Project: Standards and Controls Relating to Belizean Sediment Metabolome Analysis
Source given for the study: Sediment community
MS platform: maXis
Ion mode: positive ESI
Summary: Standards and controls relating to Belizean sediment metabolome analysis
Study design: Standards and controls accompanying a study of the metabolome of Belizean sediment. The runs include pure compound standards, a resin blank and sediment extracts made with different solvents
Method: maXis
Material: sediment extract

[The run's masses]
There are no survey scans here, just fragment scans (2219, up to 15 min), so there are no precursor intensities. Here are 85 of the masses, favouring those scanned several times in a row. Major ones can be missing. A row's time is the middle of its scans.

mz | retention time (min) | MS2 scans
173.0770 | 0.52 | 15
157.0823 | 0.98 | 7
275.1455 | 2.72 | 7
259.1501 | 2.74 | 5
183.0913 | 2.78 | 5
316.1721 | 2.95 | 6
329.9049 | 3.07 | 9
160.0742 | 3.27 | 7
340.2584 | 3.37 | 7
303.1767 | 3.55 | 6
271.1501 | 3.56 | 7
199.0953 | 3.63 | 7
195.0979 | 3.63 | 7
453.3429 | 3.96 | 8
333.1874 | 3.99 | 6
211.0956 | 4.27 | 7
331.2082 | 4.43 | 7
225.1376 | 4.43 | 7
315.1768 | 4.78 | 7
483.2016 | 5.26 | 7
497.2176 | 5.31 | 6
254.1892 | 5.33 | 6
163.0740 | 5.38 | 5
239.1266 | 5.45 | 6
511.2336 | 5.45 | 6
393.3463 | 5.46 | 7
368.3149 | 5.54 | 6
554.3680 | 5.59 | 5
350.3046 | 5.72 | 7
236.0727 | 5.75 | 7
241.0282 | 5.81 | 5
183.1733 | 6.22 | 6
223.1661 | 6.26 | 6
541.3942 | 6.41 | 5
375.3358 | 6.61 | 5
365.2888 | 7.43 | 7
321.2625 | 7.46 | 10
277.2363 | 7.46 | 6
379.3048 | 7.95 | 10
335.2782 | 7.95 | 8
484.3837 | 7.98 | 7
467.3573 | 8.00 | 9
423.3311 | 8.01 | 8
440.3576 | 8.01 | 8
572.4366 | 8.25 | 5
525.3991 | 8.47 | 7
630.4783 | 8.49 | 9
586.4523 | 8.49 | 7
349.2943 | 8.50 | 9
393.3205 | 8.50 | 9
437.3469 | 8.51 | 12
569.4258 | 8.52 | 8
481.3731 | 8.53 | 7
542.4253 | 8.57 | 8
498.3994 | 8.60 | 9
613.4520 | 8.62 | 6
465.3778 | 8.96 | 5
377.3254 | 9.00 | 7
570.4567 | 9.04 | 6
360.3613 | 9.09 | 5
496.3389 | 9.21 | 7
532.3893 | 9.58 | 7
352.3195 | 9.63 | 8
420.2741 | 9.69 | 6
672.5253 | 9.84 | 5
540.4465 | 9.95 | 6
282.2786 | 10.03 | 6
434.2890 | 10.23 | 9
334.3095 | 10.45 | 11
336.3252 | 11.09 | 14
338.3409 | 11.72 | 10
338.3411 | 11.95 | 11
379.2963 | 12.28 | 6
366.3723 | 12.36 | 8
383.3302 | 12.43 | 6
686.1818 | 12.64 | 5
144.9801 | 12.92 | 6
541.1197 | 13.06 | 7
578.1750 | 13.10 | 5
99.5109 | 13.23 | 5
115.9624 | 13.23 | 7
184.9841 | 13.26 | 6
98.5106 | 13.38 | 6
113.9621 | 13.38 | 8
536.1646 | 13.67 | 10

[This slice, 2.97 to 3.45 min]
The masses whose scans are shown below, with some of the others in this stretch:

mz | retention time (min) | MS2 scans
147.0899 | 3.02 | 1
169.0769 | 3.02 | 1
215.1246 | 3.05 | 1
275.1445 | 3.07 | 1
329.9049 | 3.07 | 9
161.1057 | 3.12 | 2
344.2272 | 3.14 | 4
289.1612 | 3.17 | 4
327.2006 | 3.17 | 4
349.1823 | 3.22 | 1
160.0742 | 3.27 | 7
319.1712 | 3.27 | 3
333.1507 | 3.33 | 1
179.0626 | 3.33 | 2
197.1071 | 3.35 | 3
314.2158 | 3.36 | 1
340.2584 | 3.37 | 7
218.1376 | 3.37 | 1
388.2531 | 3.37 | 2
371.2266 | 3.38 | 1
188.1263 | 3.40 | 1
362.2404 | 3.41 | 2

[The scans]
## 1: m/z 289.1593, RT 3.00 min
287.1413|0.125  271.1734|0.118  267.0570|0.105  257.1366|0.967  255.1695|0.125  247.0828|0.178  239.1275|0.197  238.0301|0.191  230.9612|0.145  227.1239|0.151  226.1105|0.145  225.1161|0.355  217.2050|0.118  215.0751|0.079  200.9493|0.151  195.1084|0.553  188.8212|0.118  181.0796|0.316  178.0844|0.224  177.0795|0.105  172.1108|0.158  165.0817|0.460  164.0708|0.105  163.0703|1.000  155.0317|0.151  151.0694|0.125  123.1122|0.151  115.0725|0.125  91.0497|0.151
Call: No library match. Formula: undetermined. Mass differences fit H2S to 255.1695.

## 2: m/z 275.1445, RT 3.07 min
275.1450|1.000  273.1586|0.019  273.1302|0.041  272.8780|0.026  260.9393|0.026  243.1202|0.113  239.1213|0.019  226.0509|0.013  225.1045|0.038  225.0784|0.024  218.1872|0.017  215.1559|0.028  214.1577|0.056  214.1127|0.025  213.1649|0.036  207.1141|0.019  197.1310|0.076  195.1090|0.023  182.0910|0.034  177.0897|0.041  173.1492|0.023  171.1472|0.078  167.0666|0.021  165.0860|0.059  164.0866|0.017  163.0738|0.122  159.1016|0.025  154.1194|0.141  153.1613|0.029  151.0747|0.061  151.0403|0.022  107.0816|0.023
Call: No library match. Formula: undetermined. Mass differences fit 2 H2O to 239.1213.

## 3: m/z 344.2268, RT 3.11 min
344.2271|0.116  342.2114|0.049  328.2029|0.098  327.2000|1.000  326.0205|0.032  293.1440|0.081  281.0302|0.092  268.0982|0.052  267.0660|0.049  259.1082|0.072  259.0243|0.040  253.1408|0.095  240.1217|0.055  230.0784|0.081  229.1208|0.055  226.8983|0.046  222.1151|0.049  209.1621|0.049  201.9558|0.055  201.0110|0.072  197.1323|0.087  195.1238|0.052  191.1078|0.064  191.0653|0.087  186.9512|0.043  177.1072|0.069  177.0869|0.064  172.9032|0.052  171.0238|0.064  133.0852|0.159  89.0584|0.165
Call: [M+NH4]+ of C14H30O8; best candidate, uncertain: heptaethylene glycol, OCCOCCOCCOCCOCCOCCOCCO.
Possible structures for C14H30O8 [M+NH4]+ (probability):
  heptaethylene glycol, OCCOCCOCCOCCOCCOCCOCCO, p=0.62
  not listed, p=0.38
Peaks:
  89.0584 C4H9O2+
  133.0852 C6H13O3+
  327.2000 C14H31O8+ loss of NH3
  344.2271 C14H34NO8+ (precursor)

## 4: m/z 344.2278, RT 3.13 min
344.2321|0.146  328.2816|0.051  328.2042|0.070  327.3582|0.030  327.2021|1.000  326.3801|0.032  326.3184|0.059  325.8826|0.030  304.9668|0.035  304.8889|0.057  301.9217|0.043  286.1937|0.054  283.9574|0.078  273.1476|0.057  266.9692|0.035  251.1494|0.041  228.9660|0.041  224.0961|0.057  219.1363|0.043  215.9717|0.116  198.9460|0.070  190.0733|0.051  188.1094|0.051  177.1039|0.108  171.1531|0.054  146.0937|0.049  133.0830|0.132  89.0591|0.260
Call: The ion is C14H34NO8+. A better scan would help confirm this.

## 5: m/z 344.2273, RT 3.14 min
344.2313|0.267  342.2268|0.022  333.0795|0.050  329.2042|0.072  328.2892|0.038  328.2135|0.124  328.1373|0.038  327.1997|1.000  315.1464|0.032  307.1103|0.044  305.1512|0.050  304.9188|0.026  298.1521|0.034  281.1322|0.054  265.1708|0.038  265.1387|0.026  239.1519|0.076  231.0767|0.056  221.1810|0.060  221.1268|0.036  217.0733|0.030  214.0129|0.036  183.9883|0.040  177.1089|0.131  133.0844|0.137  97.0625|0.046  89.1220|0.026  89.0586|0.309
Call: Ion formula probably C14H34NO8+. This ion alone may not settle the call.
Peaks:
  89.0586 C4H9O2+
  133.0844 C6H13O3+
  327.1997 C14H31O8+ loss of NH3

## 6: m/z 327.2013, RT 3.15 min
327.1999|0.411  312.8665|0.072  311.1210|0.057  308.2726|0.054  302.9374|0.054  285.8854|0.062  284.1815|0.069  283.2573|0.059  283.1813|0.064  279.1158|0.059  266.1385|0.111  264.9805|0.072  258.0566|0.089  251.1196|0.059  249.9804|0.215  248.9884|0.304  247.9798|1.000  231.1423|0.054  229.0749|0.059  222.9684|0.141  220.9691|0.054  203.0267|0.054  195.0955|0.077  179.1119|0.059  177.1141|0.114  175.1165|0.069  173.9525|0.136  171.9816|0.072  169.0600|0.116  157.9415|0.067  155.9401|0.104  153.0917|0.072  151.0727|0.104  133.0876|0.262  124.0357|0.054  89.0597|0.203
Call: Elutes with scan 3, and together they fit one molecule, C14H30O8, as [M+NH4]+ there and [M+H]+ here. So this ion is probably C14H31O8+.

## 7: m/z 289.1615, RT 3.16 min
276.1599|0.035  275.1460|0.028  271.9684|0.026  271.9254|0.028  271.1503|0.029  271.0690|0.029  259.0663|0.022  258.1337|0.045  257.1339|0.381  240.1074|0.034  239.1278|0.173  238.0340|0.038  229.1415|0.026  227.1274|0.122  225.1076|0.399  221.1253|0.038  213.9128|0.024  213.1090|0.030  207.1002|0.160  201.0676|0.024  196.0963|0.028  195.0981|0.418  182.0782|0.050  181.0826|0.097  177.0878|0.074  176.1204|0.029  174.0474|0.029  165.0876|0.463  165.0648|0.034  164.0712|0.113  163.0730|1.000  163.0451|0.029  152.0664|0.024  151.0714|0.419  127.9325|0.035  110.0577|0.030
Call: C10H21N6O4+; most likely C10H20N6O4 as [M+H]+. No structure assigned.
Possible structures for C10H20N6O4 [M+H]+ (probability):
  COCNc1nc(NCOC)nc(N(CO)COC)n1, p=0.33
  COCN(CO)c1nc(N)nc(N(COC)COC)n1, p=0.23
  not listed, p=0.44
Peaks:
  163.0730 C8H9N3O+•
  165.0876 C8H11N3O+•
  177.0878 C7H9N6+
  195.0981 C7H11N6O+
  225.1076 C8H13N6O2+
  257.1339 C9H17N6O3+ loss of CH4O

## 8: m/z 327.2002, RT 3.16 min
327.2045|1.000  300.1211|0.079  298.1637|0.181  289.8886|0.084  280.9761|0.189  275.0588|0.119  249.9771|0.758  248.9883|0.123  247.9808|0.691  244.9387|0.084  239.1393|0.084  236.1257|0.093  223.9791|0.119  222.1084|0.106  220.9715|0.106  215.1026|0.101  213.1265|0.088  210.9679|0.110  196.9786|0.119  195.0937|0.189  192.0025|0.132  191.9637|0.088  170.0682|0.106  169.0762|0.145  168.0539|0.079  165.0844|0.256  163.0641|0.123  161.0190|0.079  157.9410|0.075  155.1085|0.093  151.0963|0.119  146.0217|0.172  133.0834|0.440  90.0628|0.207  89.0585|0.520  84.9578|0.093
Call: Comes out with scan 3, and the two masses fit one molecule, C14H30O8, as [M+NH4]+ there and [M+H]+ here. Going by this scan only: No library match. Formula: undetermined. Small ions: 89.0585 C4H9O2+.

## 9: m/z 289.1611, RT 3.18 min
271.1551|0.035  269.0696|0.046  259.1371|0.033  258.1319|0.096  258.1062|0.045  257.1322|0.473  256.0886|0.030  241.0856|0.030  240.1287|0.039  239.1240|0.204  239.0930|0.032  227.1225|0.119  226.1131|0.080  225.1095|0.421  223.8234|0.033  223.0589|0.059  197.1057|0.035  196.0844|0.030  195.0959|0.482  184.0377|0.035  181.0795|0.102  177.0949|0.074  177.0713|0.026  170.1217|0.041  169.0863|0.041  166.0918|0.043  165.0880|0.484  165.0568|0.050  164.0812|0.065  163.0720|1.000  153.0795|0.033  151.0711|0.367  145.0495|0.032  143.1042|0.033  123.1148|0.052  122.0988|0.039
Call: C10H21N6O4+; most likely C10H20N6O4 as [M+H]+. No structure assigned. Likely class: Organooxygen compounds.
Possible structures for C10H20N6O4 [M+H]+ (probability):
  COCNc1nc(NCOC)nc(N(CO)COC)n1, p=0.33
  COCN(CO)c1nc(N)nc(N(COC)COC)n1, p=0.23
  not listed, p=0.44
Peaks:
  163.0720 C8H9N3O+•
  164.0812 C8H10N3O+
  165.0880 C8H11N3O+•
  227.1225 C8H15N6O2+ loss of C2H6O2
  239.1240 C9H15N6O2+

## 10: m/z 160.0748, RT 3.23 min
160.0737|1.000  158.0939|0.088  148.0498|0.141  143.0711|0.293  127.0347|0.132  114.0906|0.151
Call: Ion formula probably C10H10NO+. A better scan would help confirm this.

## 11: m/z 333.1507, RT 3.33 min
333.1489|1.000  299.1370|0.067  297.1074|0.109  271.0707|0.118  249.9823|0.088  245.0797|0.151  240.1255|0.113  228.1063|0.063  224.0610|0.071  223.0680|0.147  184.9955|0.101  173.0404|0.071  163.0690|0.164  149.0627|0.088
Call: Ion formula probably C13H26NaO8+. This ion alone may not settle the call.

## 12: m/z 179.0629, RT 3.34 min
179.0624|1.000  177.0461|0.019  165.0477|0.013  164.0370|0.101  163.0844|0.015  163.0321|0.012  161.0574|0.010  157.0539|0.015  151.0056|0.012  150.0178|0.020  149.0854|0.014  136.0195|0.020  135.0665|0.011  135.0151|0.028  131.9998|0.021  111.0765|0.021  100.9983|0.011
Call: Ion formula probably C9H11N2S+. The call may need more than this one scan.

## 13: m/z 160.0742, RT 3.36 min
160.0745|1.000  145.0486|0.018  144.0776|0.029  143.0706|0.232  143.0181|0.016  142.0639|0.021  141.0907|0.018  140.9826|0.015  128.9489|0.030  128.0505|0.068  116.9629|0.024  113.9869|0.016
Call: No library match. Formula: undetermined. Small ions: 142.0639 C10H8N+.

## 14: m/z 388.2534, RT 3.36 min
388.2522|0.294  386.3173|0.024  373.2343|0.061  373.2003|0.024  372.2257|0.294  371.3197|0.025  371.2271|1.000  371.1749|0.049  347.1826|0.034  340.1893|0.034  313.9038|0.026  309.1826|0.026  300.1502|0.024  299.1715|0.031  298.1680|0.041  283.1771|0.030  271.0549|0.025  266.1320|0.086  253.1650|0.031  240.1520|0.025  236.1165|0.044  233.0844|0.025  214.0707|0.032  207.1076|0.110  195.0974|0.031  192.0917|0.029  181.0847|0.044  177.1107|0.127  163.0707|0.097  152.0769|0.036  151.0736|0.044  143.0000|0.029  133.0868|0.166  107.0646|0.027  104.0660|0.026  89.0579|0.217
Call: The ion is C16H38NO9+. A better scan would help confirm this.

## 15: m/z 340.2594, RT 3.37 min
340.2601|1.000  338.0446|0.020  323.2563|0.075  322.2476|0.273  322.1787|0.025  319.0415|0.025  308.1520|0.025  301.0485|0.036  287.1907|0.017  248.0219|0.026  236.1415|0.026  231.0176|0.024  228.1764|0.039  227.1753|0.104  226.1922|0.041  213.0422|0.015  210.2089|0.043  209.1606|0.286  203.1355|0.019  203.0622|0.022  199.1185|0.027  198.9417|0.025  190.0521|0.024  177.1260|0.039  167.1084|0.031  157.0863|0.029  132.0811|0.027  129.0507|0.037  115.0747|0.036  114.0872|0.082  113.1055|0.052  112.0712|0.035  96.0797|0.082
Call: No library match. Formula: undetermined. Mass differences fit H2O to 322.2476. Small ions: 115.0747 C6H11O2+, 96.0797 C6H10N+.

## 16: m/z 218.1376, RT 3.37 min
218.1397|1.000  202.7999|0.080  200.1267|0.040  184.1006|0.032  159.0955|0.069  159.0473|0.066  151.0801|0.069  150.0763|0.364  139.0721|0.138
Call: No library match. Formula: undetermined. Mass differences fit H2O to 200.1267. Small ions: 150.0763 C6H8N5+.

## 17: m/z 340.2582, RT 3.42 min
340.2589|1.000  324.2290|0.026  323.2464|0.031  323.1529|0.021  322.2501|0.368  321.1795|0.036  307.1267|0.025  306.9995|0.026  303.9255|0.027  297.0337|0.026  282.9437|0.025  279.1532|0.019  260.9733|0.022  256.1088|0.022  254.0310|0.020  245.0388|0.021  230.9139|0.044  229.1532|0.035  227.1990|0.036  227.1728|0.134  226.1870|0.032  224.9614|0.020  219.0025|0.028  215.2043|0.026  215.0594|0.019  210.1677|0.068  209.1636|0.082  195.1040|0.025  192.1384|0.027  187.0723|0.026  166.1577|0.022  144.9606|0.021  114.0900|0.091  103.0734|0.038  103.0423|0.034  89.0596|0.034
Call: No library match. Formula: undetermined. Small ions: 166.1577 C11H20N+, 89.0596 C4H9O2+.

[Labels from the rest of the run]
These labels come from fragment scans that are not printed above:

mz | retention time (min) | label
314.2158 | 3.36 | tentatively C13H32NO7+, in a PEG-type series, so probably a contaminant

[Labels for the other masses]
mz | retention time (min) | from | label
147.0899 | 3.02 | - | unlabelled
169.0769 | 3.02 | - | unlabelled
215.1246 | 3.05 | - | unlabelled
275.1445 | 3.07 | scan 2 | unlabelled
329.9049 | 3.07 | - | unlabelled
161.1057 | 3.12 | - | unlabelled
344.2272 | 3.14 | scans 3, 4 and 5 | tentatively heptaethylene glycol, C14H30O8 [M+NH4]+, usually a lab contaminant
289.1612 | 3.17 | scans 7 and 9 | probably C10H20N6O4 [M+H]+
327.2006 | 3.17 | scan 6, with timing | probably [M+H]+ of the molecule that gives 344.2272 (tentatively heptaethylene glycol), usually a lab contaminant
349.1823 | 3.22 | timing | probably [M+Na]+ of the molecule that gives 344.2272 (tentatively heptaethylene glycol), usually a lab contaminant
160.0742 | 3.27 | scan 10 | tentatively C10H10NO+
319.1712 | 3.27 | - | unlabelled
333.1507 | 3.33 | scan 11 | tentatively C13H26NaO8+
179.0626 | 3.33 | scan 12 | tentatively C9H11N2S+
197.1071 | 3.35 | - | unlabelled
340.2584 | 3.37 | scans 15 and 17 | unlabelled
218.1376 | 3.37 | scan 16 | unlabelled
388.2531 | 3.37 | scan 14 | probably C16H38NO9+, in a PEG-type series, so probably a contaminant
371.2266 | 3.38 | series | probably an ethoxylated polymer, in a series with steps of C2H4O
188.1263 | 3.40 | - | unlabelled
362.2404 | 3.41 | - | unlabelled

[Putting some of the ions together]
- At 3.14 min, 3 masses probably come from one molecule, tentatively heptaethylene glycol (C14H30O8), usually a lab contaminant: 344.2272 [M+NH4]+, 327.2006 [M+H]+ and 349.1823 [M+Na]+.